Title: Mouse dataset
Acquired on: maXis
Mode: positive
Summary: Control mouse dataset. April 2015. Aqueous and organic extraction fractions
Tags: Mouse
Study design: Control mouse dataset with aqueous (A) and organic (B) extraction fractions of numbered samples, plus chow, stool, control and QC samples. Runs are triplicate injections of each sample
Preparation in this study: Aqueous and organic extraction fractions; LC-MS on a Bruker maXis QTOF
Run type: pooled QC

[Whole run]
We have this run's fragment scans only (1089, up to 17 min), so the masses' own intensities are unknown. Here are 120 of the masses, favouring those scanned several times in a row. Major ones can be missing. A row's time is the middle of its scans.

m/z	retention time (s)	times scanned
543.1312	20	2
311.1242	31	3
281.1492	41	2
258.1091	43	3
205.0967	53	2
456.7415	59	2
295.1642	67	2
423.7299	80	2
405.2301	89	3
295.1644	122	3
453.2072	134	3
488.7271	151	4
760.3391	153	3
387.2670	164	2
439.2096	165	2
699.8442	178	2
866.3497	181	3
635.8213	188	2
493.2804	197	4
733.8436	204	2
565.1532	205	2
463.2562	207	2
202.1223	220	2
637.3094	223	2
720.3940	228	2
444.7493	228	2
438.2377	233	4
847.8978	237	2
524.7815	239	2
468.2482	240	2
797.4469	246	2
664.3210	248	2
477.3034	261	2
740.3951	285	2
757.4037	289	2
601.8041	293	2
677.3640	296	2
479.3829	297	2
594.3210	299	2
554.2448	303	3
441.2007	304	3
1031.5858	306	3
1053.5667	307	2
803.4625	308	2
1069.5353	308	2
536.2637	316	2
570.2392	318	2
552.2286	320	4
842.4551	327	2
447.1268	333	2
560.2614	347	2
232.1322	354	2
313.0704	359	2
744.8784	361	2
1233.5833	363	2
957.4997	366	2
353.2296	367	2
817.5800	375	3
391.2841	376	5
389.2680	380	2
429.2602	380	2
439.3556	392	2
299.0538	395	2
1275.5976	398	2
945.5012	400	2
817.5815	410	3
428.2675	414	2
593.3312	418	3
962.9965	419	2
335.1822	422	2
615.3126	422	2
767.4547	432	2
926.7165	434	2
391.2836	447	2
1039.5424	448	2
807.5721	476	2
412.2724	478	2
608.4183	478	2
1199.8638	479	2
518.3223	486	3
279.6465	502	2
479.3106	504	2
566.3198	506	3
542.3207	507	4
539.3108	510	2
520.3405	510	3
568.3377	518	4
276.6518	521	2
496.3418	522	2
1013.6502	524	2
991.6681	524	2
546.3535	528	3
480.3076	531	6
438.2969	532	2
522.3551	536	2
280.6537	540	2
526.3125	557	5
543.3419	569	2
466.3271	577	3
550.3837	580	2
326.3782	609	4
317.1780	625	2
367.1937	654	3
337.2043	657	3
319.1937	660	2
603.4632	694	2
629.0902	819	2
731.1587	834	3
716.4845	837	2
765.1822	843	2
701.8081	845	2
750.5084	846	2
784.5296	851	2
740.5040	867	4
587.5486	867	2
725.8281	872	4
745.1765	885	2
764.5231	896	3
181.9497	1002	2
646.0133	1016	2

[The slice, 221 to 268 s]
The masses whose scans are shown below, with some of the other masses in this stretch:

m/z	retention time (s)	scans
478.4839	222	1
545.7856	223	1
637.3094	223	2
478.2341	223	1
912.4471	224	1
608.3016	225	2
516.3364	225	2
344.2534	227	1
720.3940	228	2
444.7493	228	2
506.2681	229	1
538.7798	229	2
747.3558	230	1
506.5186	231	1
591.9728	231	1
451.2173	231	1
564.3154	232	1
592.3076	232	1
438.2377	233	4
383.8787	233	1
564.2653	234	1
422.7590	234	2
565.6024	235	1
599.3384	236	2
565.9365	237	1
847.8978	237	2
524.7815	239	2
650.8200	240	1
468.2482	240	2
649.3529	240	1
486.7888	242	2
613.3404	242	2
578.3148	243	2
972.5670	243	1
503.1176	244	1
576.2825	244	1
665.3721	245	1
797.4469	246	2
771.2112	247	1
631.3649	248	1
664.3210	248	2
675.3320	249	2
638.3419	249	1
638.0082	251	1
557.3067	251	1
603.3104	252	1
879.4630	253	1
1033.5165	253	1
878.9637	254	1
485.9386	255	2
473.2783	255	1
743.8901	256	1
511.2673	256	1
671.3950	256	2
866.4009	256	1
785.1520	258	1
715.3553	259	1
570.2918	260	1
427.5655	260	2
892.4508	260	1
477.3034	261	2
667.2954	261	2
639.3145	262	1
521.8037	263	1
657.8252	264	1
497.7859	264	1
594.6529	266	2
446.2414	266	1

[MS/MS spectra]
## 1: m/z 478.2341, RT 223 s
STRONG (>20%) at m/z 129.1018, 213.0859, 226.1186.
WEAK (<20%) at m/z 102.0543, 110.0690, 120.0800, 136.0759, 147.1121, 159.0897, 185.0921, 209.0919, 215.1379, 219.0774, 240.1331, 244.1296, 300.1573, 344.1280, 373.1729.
Low-mass fragments fit 136.0759 C8H10NO+, 120.0800 C8H10N+, 102.0543 C4H8NO2+. Possible markers: 120.0800 (phenylalanine immonium). No confident formula. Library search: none.

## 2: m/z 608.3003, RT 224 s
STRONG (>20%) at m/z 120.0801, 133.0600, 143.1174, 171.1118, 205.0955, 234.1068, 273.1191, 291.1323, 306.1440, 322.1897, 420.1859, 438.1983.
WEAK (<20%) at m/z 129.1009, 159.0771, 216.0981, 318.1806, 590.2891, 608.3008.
Fragment formulas: 420.1859 C19H26N5O6+, 133.0600 C4H9N2O3+, 120.0801 C8H10N+. Ion C27H42N7O9+, likely [M+H]+ of C27H41N7O9; structure open. (p = 0.98)

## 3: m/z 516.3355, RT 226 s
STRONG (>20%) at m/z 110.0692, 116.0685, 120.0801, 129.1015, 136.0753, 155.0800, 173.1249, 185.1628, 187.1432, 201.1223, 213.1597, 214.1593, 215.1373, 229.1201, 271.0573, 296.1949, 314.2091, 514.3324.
Ion C24H46N5O7+, likely [M+H]+ of C24H45N5O7; structure open. A better scan would help confirm this. (p = 0.92)

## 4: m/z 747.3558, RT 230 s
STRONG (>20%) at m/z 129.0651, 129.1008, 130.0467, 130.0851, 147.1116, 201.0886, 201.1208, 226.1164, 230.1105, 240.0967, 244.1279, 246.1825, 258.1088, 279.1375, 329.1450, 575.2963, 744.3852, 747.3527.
Low-mass fragments fit 147.1116 C6H15N2O2+, 129.0651 C5H9N2O2+. No confident formula. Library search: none.

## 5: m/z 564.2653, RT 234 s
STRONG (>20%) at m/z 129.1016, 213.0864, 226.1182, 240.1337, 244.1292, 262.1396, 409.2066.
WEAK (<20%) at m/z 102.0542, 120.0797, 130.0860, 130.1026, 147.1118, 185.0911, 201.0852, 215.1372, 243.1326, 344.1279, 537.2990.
Low-mass fragments fit 147.1118 C6H15N2O2+, 130.0860 C6H12NO2+, 120.0797 C8H10N+, 102.0542 C4H8NO2+. No confident formula. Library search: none.

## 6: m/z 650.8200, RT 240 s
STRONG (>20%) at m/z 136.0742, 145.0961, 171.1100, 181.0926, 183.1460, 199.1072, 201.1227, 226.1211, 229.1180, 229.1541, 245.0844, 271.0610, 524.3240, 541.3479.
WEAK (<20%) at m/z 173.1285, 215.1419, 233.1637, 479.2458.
Low-mass fragments fit 145.0961 C6H13N2O2+. No confident formula. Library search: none.

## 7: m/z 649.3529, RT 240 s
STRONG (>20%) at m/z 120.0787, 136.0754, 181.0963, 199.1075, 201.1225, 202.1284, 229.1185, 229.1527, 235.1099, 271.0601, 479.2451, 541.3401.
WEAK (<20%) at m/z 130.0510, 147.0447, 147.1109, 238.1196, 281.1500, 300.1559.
Low-mass fragments fit 136.0754 C8H10NO+. Possible markers: 136.0754 (tyrosine immonium). No confident formula. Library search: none.

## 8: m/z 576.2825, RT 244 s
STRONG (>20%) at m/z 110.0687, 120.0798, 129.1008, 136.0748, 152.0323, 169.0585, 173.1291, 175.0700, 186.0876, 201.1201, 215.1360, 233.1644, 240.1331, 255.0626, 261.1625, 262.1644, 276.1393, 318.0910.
Low-mass fragments fit 120.0798 C8H10N+. Possible markers: 120.0798 (phenylalanine immonium). No confident formula. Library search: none.

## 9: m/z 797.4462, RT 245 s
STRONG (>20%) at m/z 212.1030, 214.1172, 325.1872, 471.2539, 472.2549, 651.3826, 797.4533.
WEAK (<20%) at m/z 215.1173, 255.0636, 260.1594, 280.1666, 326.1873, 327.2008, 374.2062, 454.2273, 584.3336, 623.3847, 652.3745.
Tentative composition C35H61N10O11+. (p = 0.75)

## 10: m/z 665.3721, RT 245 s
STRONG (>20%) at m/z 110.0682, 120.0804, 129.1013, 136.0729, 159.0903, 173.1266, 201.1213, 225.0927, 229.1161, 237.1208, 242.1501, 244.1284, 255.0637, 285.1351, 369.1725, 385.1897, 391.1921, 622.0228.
Low-mass fragments fit 159.0903 C10H11N2+, 120.0804 C8H10N+. Possible markers: 159.0903 (tryptophan immonium), 120.0804 (phenylalanine immonium). No confident formula. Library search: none.

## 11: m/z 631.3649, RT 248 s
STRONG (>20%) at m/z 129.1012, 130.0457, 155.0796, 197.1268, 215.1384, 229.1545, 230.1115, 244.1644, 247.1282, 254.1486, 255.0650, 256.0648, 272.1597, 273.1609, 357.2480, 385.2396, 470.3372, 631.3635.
Tentative composition C28H51N6O10+. A better scan would help confirm this. (p = 0.62)

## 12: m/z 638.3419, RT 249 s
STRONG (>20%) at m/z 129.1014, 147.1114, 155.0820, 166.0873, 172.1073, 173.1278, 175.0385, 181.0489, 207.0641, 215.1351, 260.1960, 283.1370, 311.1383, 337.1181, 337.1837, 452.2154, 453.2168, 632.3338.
Low-mass fragments fit 147.1114 C6H15N2O2+. No confident formula. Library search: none.

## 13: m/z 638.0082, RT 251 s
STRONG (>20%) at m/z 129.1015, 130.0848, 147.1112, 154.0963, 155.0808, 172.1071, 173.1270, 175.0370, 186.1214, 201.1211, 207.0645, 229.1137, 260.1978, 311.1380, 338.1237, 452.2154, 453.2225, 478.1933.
Low-mass fragments fit 154.0963 C7H12N3O+, 147.1112 C6H15N2O2+. No confident formula. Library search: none.

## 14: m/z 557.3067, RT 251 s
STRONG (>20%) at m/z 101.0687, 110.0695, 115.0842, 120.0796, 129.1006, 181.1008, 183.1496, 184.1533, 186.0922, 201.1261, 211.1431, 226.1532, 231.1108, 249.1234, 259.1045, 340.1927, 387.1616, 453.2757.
Low-mass fragments fit 120.0796 C8H10N+. Possible markers: 120.0796 (phenylalanine immonium). No confident formula. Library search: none.

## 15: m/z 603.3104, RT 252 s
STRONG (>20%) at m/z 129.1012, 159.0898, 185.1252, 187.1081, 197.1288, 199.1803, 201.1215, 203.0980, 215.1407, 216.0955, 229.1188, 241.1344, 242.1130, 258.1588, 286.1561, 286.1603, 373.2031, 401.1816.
Ion C29H43N6O8+, likely [M+H]+ of C29H42N6O8; structure open. A better scan would help confirm this. (p = 0.78).
Structure candidates for C29H42N6O8 [M+H]+, most likely first:
- 0.06 CCC(C)C(NC(=O)C(CC(=O)O)NC(=O)C(NC(=O)C(N)Cc1c[nH]c2ccccc12)C(C)C)C(=O)NC(C)C(=O)O (in silico)
- 0.05 CC(C)CC(NC(=O)C(CC(=O)O)NC(=O)C(NC(=O)C(N)Cc1c[nH]c2ccccc12)C(C)C)C(=O)NC(C)C(=O)O (in silico)
- 0.89 other

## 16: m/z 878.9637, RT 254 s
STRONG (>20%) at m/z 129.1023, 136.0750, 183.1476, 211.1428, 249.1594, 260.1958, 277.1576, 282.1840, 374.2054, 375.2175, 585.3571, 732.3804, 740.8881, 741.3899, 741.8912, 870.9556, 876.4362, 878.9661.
No confident formula. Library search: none.

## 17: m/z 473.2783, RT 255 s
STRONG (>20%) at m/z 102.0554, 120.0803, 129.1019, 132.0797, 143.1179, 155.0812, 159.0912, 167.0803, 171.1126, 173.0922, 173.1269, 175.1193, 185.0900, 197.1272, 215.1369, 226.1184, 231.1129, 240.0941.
Low-mass fragments fit 143.1179 C7H15N2O+, 132.0797 C9H10N+, 120.0803 C8H10N+, 102.0554 C4H8NO2+. Possible markers: 120.0803 (phenylalanine immonium). No confident formula. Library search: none.

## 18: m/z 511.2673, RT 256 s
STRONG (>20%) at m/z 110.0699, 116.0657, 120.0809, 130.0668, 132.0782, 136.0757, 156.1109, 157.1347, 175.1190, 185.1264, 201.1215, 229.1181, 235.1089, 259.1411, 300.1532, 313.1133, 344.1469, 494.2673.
Low-mass fragments fit 136.0757 C8H10NO+, 120.0809 C8H10N+. Possible markers: 136.0757 (tyrosine immonium), 120.0809 (phenylalanine immonium). No confident formula. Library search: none.

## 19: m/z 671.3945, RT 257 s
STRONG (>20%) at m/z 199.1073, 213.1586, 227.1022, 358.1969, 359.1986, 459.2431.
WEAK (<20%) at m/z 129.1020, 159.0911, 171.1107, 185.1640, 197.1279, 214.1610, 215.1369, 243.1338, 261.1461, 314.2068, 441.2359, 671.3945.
Ion C31H55N6O10+, likely [M+H]+ of C31H54N6O10; structure open. (p = 0.91)

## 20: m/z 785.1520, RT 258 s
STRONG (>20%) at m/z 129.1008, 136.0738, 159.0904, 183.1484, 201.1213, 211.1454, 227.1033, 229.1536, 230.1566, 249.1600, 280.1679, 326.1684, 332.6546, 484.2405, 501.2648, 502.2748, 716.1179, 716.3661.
Low-mass fragments fit 159.0904 C10H11N2+. Possible markers: 159.0904 (tryptophan immonium). No confident formula. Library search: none.

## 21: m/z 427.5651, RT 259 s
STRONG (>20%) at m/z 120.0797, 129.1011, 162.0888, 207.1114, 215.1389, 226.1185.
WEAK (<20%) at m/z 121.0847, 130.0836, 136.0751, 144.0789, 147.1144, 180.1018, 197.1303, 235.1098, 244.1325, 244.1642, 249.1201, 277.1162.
Low-mass fragments fit 120.0797 C8H10N+. Possible markers: 120.0797 (phenylalanine immonium). No confident formula. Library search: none.

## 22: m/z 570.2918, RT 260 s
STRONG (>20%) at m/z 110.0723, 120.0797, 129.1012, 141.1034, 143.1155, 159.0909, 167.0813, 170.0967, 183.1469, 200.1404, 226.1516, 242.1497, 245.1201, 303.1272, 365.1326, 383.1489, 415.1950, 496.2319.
Tentative composition C29H40N5O7+. This spectrum alone may not be enough to confirm it. (p = 0.66)

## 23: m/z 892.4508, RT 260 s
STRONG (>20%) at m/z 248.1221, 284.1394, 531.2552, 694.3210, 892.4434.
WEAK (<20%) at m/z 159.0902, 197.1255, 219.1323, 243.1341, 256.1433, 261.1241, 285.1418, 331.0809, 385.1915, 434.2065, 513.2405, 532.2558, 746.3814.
Fragment formulas: 694.3210 C38H48NO11+, 256.1433 C15H18N3O+, 248.1221 C9H18N3O5+. [M+H]+ of C44H61N9O11; probably CC(C)C(N)C(=O)NC(C(=O)NC(Cc1ccc(O)cc1)C(=O)N1CCCC1C(=O)NC(Cc1c[nH]c2ccccc12)C(=O)NC(C(=O)NC(CCC(N)=O)C(=O)O)C(C)O)C(C)C or a near isomer. (p = 0.71) Class: Polypeptides.

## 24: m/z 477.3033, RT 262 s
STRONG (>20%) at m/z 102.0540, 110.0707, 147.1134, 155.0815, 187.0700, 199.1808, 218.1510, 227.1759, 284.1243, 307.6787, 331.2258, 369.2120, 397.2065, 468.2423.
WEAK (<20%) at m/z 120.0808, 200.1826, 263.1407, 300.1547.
Low-mass fragments fit 120.0808 C8H10N+, 102.0540 C4H8NO2+. Possible markers: 120.0808 (phenylalanine immonium). No confident formula. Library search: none.

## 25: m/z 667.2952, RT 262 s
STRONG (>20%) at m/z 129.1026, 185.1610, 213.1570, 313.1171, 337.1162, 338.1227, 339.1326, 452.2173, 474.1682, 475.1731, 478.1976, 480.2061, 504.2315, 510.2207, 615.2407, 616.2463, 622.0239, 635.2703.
Precursor loses CH4O to 635.2703. Ion C34H43N4O10+, likely [M+H]+ of C34H42N4O10; structure open. (p = 0.83). Class: Tetrapyrroles and derivatives. A better scan would help confirm this.
Structure candidates for C34H42N4O10 [M+H]+, most likely first:
- 0.13 COC(=O)C1C(=O)c2c([nH]c(CC3NC(=O)C(C)=C3CCO)c2C)C1c1[nH]c(CC2NC(=O)C(C(O)CO)=C2C)c(C)c1CCC(=O)O (in silico)
- 0.87 other

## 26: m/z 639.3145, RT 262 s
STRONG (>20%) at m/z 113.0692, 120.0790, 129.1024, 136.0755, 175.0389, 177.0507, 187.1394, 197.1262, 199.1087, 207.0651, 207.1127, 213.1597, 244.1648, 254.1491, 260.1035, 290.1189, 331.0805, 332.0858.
Ion C29H47N6O8S+, likely [M+H]+ of C29H46N6O8S; structure open. A better scan would help confirm this. (p = 0.80)

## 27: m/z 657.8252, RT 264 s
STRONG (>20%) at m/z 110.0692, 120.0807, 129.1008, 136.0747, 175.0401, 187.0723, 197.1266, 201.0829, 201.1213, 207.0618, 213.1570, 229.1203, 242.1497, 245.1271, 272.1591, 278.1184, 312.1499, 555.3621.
Low-mass fragments fit 120.0807 C8H10N+. Possible markers: 120.0807 (phenylalanine immonium). No confident formula. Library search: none.

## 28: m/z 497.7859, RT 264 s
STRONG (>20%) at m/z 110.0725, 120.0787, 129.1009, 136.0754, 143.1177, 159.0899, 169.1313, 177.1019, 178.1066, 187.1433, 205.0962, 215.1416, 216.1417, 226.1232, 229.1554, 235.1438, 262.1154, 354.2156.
Low-mass fragments fit 143.1177 C7H15N2O+, 136.0754 C8H10NO+. Possible markers: 136.0754 (tyrosine immonium). No confident formula. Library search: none.

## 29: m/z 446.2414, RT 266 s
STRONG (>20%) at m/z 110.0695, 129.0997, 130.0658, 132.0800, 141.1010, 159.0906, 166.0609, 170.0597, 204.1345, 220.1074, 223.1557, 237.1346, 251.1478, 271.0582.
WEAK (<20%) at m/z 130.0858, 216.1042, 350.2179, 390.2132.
Low-mass fragments fit 159.0906 C10H11N2+, 132.0800 C9H10N+. Possible markers: 159.0906 (tryptophan immonium). No confident formula. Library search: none.

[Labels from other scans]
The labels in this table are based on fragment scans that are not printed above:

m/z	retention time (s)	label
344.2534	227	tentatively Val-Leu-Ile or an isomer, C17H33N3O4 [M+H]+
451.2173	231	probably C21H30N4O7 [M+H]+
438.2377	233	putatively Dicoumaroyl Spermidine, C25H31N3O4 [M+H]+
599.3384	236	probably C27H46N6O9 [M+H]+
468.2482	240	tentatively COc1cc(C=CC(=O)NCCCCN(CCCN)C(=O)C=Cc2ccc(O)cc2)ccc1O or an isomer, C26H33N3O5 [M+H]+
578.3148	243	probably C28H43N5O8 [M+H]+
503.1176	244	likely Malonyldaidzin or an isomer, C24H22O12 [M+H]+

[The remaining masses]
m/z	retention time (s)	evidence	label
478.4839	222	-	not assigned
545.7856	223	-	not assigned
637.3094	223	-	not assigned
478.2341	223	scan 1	not assigned
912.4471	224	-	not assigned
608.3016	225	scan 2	probably C27H41N7O9 [M+H]+
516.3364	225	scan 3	probably C24H45N5O7 [M+H]+
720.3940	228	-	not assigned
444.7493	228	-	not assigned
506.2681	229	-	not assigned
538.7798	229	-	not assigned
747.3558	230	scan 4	not assigned
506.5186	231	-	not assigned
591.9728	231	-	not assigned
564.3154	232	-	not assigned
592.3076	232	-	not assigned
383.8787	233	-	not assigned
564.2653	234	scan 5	not assigned
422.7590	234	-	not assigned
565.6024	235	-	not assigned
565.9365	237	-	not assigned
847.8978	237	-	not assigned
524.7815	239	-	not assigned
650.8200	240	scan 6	not assigned
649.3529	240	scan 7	not assigned
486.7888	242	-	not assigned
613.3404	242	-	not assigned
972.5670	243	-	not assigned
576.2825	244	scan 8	not assigned
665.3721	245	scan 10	not assigned
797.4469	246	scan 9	tentatively C35H61N10O11+
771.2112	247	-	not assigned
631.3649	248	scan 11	tentatively C28H51N6O10+
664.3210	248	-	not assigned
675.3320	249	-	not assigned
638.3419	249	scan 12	not assigned
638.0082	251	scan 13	not assigned
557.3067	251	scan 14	not assigned
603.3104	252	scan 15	probably C29H42N6O8 [M+H]+
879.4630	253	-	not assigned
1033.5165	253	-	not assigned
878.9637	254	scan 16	not assigned
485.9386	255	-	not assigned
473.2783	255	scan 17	not assigned
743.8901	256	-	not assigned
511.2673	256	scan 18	not assigned
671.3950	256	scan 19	probably C31H54N6O10 [M+H]+
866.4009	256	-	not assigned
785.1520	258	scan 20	not assigned
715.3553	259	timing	probably [M+2Na-H]+ of the molecule that gives 671.3950 (C31H54N6O10)
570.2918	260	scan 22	tentatively C29H40N5O7+
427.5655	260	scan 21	not assigned
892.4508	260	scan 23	likely CC(C)C(N)C(=O)NC(C(=O)NC(Cc1ccc(O)cc1)C(=O)N1CCCC1C(=O)NC(Cc1c[nH]c2ccccc12)C(=O)NC(C(=O)NC(CCC(N)=O)C(=O)O)C(C)O)C(C)C or an isomer, C44H61N9O11 [M+H]+
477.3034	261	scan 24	not assigned
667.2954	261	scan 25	probably C34H42N4O10 [M+H]+
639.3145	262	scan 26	probably C29H46N6O8S [M+H]+
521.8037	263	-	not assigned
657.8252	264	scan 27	not assigned
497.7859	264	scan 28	not assigned
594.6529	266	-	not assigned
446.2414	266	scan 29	not assigned

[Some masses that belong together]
- At 256 s, 2 masses probably come from one molecule, C31H54N6O10: 671.3950 [M+H]+ and 715.3553 [M+2Na-H]+.